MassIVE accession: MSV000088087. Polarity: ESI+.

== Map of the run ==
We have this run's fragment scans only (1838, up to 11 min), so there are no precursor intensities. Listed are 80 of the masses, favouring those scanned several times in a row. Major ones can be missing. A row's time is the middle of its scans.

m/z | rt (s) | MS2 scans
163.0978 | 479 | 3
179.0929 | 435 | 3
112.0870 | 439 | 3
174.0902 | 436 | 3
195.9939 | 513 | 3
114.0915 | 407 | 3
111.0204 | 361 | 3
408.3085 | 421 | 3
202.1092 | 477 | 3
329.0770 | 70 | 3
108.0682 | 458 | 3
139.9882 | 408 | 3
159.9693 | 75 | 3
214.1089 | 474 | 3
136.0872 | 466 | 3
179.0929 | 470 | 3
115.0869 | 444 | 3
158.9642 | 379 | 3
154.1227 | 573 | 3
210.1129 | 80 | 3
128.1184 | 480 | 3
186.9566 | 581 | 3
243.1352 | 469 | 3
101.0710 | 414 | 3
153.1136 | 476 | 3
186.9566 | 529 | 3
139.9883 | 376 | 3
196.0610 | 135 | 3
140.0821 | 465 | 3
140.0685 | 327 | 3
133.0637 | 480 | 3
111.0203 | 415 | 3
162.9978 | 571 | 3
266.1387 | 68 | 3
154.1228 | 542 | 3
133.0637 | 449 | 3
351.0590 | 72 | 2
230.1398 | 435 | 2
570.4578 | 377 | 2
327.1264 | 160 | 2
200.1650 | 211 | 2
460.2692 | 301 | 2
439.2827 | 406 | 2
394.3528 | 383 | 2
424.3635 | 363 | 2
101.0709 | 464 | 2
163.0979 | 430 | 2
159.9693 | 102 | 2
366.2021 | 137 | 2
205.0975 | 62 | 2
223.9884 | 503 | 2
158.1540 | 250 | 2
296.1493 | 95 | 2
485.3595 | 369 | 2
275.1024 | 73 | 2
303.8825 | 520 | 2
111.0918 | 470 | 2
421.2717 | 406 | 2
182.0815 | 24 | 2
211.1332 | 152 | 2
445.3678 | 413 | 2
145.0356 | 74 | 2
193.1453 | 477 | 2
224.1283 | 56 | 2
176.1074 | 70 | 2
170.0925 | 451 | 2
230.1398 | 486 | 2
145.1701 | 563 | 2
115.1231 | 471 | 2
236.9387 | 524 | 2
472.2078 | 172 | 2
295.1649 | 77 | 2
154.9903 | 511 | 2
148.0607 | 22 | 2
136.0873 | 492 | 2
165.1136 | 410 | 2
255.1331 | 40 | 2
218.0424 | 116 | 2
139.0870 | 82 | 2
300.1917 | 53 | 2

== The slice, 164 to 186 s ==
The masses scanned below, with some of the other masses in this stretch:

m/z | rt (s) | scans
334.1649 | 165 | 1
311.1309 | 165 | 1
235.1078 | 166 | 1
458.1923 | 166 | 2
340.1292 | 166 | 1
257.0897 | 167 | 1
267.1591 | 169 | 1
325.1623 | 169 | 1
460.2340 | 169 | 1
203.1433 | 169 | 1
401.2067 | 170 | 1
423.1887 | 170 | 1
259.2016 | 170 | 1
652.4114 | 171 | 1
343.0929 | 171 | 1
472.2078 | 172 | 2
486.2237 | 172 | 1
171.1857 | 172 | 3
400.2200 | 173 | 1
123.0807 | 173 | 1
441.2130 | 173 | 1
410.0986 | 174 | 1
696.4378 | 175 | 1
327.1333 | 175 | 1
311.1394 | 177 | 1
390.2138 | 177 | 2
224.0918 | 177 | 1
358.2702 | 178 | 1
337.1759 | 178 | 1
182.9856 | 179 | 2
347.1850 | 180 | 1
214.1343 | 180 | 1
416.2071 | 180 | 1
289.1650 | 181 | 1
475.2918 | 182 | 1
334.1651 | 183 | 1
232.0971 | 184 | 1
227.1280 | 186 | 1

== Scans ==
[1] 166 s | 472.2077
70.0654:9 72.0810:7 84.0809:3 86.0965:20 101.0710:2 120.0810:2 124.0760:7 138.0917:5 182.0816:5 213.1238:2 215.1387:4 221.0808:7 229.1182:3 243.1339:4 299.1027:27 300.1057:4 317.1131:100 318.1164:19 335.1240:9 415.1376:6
Tentative composition C24H30N3O7+. Confidence 0.51.
Peak assignments: m/z 70.0654 C4H8N+; m/z 72.0810 C4H10N+; m/z 86.0965 C5H12N+; m/z 124.0760 C7H10NO+; m/z 138.0917 C8H12NO+; m/z 182.0816 C9H12NO3+; m/z 215.1387 C10H19N2O3+; m/z 221.0808 C12H13O4+; m/z 299.1027 C16H15N2O4+; m/z 317.1131 C16H17N2O5+; m/z 335.1240 C16H19N2O6+

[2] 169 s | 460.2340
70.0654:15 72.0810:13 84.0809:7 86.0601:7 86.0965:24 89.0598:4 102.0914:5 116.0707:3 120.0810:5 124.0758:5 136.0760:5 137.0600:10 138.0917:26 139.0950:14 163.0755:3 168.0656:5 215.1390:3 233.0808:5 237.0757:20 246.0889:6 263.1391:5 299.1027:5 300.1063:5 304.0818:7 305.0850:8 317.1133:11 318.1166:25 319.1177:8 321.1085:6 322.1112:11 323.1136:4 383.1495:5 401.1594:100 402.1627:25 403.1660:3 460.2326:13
By mass alone: 168.0656 C8H10NO3+, 138.0917 C8H12NO+, 137.0600 C8H9O2+, 124.0758 C7H10NO+, 86.0965 C5H12N+, 86.0601 C4H8NO+, 84.0809 C5H10N+, 72.0810 C4H10N+, 70.0654 C4H8N+. Often a marker: 86.0965 (leucine or isoleucine immonium); isomers are possible. Candidate ion formulas, none certain: C25H34NO7+, score 0.10. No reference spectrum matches.

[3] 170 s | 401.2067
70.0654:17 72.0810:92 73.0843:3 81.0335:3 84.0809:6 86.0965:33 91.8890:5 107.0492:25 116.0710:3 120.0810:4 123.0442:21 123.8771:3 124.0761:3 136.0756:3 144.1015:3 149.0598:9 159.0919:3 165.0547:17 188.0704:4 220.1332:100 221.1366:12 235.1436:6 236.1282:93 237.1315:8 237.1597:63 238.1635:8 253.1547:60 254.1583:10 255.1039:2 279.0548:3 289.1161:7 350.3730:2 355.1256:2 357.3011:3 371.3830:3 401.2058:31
Ion C22H29N2O5+, likely [M+H]+ of C22H28N2O5; structure open. Confidence 0.88.
Ranked candidates for C22H28N2O5 [M+H]+: O=C(CCc1ccc(O)cc1)NCCCCNC(=O)CCc1ccc(O)c(O)c1 (in silico): 22%; none of these: 78%
Peak assignments: m/z 70.0654 C4H8N+; m/z 72.0810 C4H10N+; m/z 84.0809 C5H10N+; m/z 86.0965 C5H12N+; m/z 107.0492 C7H7O+; m/z 123.0442 C7H7O2+; m/z 149.0598 C9H9O2+; m/z 165.0547 C9H9O3+; m/z 220.1332 C13H18NO2+; m/z 235.1436 C13H19N2O2+; m/z 236.1282 C13H18NO3+; m/z 237.1597 C13H21N2O2+; m/z 253.1547 C13H21N2O3+; m/z 401.2058 C22H29N2O5+ precursor

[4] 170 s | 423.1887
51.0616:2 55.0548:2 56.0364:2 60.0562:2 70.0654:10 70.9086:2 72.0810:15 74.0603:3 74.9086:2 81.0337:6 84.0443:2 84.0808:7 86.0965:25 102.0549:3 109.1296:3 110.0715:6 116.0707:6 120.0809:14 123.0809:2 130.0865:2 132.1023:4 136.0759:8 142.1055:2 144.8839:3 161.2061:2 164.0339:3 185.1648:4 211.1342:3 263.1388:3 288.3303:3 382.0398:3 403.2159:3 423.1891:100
Comes out with scan 3, and the two masses fit one molecule, C22H28N2O5, as [M+H]+ there and [M+Na]+ here. The ion is then C22H28N2NaO5+.
Peak assignments: m/z 55.0548 C4H7+; m/z 70.0654 C4H8N+; m/z 72.0810 C4H10N+; m/z 74.0603 C3H8NO+; m/z 81.0337 C5H5O+; m/z 84.0443 C4H6NO+; m/z 84.0808 C5H10N+; m/z 86.0965 C5H12N+; m/z 102.0549 C4H8NO2+; m/z 116.0707 C5H10NO2+; m/z 120.0809 C8H10N+; m/z 123.0809 C8H11O+; m/z 130.0865 C6H12NO2+; m/z 132.1023 C6H14NO2+; m/z 136.0759 C8H10NO+; m/z 164.0339 C8H6NO3+; m/z 185.1648 C10H21N2O+; m/z 211.1342 C13H18NNa+•; m/z 263.1388 C14H19N2O3+; m/z 423.1891 C22H28N2NaO5+ precursor

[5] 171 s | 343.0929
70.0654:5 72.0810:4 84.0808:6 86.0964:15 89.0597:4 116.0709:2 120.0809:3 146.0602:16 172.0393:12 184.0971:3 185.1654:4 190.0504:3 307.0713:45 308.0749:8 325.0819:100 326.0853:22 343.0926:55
Ion C17H15N2O6+, likely [M+H]+ of C17H14N2O6; structure open. Confidence 0.70.
Peak assignments: m/z 70.0654 C4H8N+; m/z 146.0602 C9H8NO+; m/z 172.0393 C10H6NO2+; m/z 307.0713 C17H11N2O4+ loss of 2 H2O; m/z 325.0819 C17H13N2O5+ loss of H2O; m/z 343.0926 C17H15N2O6+ precursor

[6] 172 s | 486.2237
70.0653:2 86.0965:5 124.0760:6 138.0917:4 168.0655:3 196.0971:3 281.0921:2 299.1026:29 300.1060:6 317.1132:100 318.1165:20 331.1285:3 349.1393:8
Tentative composition C25H32N3O7+. This ion alone may not settle the call. Confidence 0.64.
Peak assignments: m/z 86.0965 C5H12N+; m/z 124.0760 C7H10NO+; m/z 138.0917 C8H12NO+; m/z 299.1026 C16H15N2O4+; m/z 317.1132 C16H17N2O5+; m/z 349.1393 C17H21N2O6+

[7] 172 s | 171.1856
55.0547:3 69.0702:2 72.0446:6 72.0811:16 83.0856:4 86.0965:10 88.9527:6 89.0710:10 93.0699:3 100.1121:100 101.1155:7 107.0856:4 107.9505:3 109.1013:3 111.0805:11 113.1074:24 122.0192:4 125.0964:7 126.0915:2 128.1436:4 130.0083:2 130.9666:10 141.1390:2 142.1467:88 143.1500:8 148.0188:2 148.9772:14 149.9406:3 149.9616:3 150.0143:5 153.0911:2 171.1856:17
Ion C10H23N2+, likely [M+H]+ of C10H22N2; structure open. Confidence 0.88.
Ranked candidates for C10H22N2 [M+H]+: N,N,N',N'-tetraethylethene-1,2-diamine, CCN(C=CN(CC)CC)CC: 15%; none of these: 85%
Peak assignments: m/z 72.0811 C4H10N+ loss of C6H13N; m/z 83.0856 C6H11+ loss of C4H12N2; m/z 86.0965 C5H12N+ loss of C5H11N; m/z 100.1121 C6H14N+ loss of C4H9N; m/z 113.1074 C6H13N2+ loss of C4H10; m/z 128.1436 C8H18N+ loss of C2H5N; m/z 171.1856 C10H23N2+ precursor

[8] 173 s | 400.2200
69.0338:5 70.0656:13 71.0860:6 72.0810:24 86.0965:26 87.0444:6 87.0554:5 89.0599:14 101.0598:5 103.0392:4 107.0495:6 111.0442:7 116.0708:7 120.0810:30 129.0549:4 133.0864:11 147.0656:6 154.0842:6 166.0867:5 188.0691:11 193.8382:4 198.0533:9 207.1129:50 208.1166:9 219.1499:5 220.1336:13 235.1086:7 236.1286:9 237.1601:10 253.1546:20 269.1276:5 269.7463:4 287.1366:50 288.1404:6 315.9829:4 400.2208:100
Tentative composition C20H31N3NaO4+. This ion alone may not settle the call. Confidence 0.73.
Peak assignments: m/z 69.0338 C4H5O+; m/z 70.0656 C4H8N+; m/z 71.0860 C5H11+; m/z 72.0810 C4H10N+; m/z 86.0965 C5H12N+; m/z 87.0444 C4H7O2+; m/z 87.0554 C3H7N2O+; m/z 101.0598 C5H9O2+; m/z 103.0392 C4H7O3+; m/z 107.0495 C7H7O+; m/z 111.0442 C6H7O2+; m/z 116.0708 C5H10NO2+; m/z 120.0810 C8H10N+; m/z 129.0549 C6H9O3+; m/z 147.0656 C6H11O4+; m/z 154.0842 C6H13NNaO2+; m/z 166.0867 C9H12NO2+; m/z 188.0691 C9H11NNaO2+; m/z 198.0533 C10H9NNaO2+; m/z 207.1129 C11H15N2O2+; m/z 219.1499 C13H19N2O+; m/z 220.1336 C13H18NO2+; m/z 235.1086 C12H15N2O3+; m/z 236.1286 C13H18NO3+; m/z 237.1601 C13H21N2O2+; m/z 253.1546 C13H21N2O3+; m/z 287.1366 C14H20N2NaO3+; m/z 400.2208 C20H31N3NaO4+ precursor

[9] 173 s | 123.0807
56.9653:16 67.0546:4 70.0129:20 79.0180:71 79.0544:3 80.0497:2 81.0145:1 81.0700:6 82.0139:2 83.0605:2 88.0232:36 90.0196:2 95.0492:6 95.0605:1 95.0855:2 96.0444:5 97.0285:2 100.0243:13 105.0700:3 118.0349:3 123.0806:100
Ion C8H11O+, likely [M+H]+ of C8H10O; structure open.

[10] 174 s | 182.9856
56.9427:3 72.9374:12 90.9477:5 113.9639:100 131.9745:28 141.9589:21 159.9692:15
Likely inorganic or metal-containing ion. Confidence 0.80.

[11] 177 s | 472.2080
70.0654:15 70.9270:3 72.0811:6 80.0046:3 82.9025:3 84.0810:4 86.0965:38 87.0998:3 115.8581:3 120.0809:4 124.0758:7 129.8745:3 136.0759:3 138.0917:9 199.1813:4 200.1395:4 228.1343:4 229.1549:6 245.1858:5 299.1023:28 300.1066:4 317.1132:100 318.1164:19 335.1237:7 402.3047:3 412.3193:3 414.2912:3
Tentative composition C24H30N3O7+. Confidence 0.51.
Peak assignments: m/z 70.0654 C4H8N+; m/z 72.0811 C4H10N+; m/z 86.0965 C5H12N+; m/z 124.0758 C7H10NO+; m/z 138.0917 C8H12NO+; m/z 200.1395 C9H18N3O2+; m/z 228.1343 C10H18N3O3+; m/z 229.1549 C11H21N2O3+; m/z 299.1023 C16H15N2O4+; m/z 317.1132 C16H17N2O5+; m/z 335.1237 C16H19N2O6+

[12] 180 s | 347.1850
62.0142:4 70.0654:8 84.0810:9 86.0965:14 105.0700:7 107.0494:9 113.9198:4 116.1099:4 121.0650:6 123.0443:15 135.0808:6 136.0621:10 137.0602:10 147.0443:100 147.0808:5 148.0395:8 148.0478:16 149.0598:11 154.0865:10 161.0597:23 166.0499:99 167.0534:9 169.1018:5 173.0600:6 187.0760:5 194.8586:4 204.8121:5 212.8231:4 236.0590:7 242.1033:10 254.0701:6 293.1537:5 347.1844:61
By mass alone: 154.0865 C8H12NO2+, 137.0602 C8H9O2+, 136.0621 C5H6N5+, 135.0808 C9H11O+, 123.0443 C7H7O2+, 121.0650 C8H9O+, 107.0494 C7H7O+, 105.0700 C8H9+, 86.0965 C5H12N+, 84.0810 C5H10N+, 70.0654 C4H8N+. No confident formula. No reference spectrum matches.

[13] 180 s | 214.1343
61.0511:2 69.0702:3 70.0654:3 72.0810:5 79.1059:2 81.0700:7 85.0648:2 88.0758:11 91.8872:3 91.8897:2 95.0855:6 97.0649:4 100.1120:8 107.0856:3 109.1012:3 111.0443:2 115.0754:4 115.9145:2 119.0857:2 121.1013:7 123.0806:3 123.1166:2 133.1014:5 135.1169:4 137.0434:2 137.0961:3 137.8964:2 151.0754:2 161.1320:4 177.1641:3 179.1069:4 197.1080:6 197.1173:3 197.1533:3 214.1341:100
Tentative composition C13H16N3+. This spectrum alone may not be enough to confirm it.

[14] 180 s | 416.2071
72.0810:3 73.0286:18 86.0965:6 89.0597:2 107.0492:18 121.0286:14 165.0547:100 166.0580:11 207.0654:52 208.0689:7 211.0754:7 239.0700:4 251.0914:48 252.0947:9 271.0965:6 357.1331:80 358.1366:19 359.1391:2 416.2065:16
Tentative composition C23H30NO6+. Confidence 0.55.
Peak assignments: m/z 73.0286 C3H5O2+; m/z 86.0965 C5H12N+; m/z 107.0492 C7H7O+; m/z 121.0286 C7H5O2+; m/z 165.0547 C9H9O3+; m/z 207.0654 C11H11O4+; m/z 211.0754 C14H11O2+; m/z 239.0700 C15H11O3+; m/z 251.0914 C13H15O5+; m/z 271.0965 C16H15O4+; m/z 357.1331 C20H21O6+ loss of C3H9N; m/z 416.2065 C23H30NO6+ precursor

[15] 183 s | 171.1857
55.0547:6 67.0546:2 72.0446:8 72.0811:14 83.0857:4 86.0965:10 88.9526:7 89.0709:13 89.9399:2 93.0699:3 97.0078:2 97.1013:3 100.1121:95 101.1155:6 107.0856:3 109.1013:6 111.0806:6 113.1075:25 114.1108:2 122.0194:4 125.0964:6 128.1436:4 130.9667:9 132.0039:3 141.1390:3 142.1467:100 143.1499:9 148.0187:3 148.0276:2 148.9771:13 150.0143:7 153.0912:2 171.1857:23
Ion C10H23N2+, likely [M+H]+ of C10H22N2; structure open. Confidence 0.88.
Ranked candidates for C10H22N2 [M+H]+: N,N,N',N'-tetraethylethene-1,2-diamine, CCN(C=CN(CC)CC)CC: 15%; none of these: 85%
Peak assignments: m/z 55.0547 C4H7+; m/z 72.0811 C4H10N+ loss of C6H13N; m/z 83.0857 C6H11+ loss of C4H12N2; m/z 86.0965 C5H12N+ loss of C5H11N; m/z 100.1121 C6H14N+ loss of C4H9N; m/z 113.1075 C6H13N2+ loss of C4H10; m/z 128.1436 C8H18N+ loss of C2H5N; m/z 171.1857 C10H23N2+ precursor

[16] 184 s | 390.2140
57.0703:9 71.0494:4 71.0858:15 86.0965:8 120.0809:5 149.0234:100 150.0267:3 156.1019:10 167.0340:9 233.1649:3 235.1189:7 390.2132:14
By mass alone: 156.1019 C8H14NO2+, 120.0809 C8H10N+, 86.0965 C5H12N+, 71.0858 C5H11+, 57.0703 C4H9+. No confident formula. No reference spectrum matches.

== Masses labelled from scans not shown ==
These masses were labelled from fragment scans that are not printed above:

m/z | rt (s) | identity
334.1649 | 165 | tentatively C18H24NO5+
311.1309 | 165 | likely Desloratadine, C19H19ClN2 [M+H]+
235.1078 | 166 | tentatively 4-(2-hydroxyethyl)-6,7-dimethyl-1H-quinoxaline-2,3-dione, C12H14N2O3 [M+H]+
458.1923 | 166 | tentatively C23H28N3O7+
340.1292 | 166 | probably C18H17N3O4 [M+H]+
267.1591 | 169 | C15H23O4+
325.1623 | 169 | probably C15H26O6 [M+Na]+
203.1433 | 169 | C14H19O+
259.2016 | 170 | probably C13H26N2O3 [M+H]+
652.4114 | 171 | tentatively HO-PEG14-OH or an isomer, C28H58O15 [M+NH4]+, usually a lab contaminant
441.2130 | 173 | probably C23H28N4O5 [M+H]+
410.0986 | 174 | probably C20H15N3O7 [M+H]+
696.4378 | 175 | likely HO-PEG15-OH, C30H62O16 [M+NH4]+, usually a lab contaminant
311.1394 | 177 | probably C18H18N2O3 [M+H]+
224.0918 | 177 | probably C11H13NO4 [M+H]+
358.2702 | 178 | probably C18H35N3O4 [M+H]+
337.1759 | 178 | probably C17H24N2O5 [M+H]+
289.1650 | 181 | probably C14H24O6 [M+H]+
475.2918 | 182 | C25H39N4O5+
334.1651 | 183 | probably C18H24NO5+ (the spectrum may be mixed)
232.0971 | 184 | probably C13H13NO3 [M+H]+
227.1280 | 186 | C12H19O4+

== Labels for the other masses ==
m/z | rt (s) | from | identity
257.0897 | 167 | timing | probably [M+Na]+ of the molecule that gives 235.1078 (C12H14N2O3)
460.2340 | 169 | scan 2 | unknown
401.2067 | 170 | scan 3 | probably C22H28N2O5 [M+H]+
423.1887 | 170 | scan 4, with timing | probably [M+Na]+ of the molecule that gives 401.2067 (C22H28N2O5)
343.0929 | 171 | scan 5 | probably C17H14N2O6 [M+H]+
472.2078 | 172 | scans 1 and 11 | tentatively C24H30N3O7+
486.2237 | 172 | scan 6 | tentatively C25H32N3O7+
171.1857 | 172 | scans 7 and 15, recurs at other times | probably C10H22N2 [M+H]+ (perhaps background, or a peak's tail)
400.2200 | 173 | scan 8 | tentatively C20H31N3NaO4+
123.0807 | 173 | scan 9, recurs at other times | probably C8H10O [M+H]+ (perhaps background, or a peak's tail)
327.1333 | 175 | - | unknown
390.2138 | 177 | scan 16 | unknown
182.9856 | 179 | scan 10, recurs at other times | probably an inorganic or metal-containing ion (perhaps background, or a peak's tail)
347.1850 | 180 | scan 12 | unknown
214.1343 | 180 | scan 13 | tentatively C13H16N3+
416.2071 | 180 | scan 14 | tentatively C23H30NO6+

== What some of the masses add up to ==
- At 166 s, 2 masses probably come from one molecule, tentatively 4-(2-hydroxyethyl)-6,7-dimethyl-1H-quinoxaline-2,3-dione (C12H14N2O3): 235.1078 [M+H]+ and 257.0897 [M+Na]+.
- At 170 s, 2 masses probably come from one molecule, C22H28N2O5: 401.2067 [M+H]+ and 423.1887 [M+Na]+.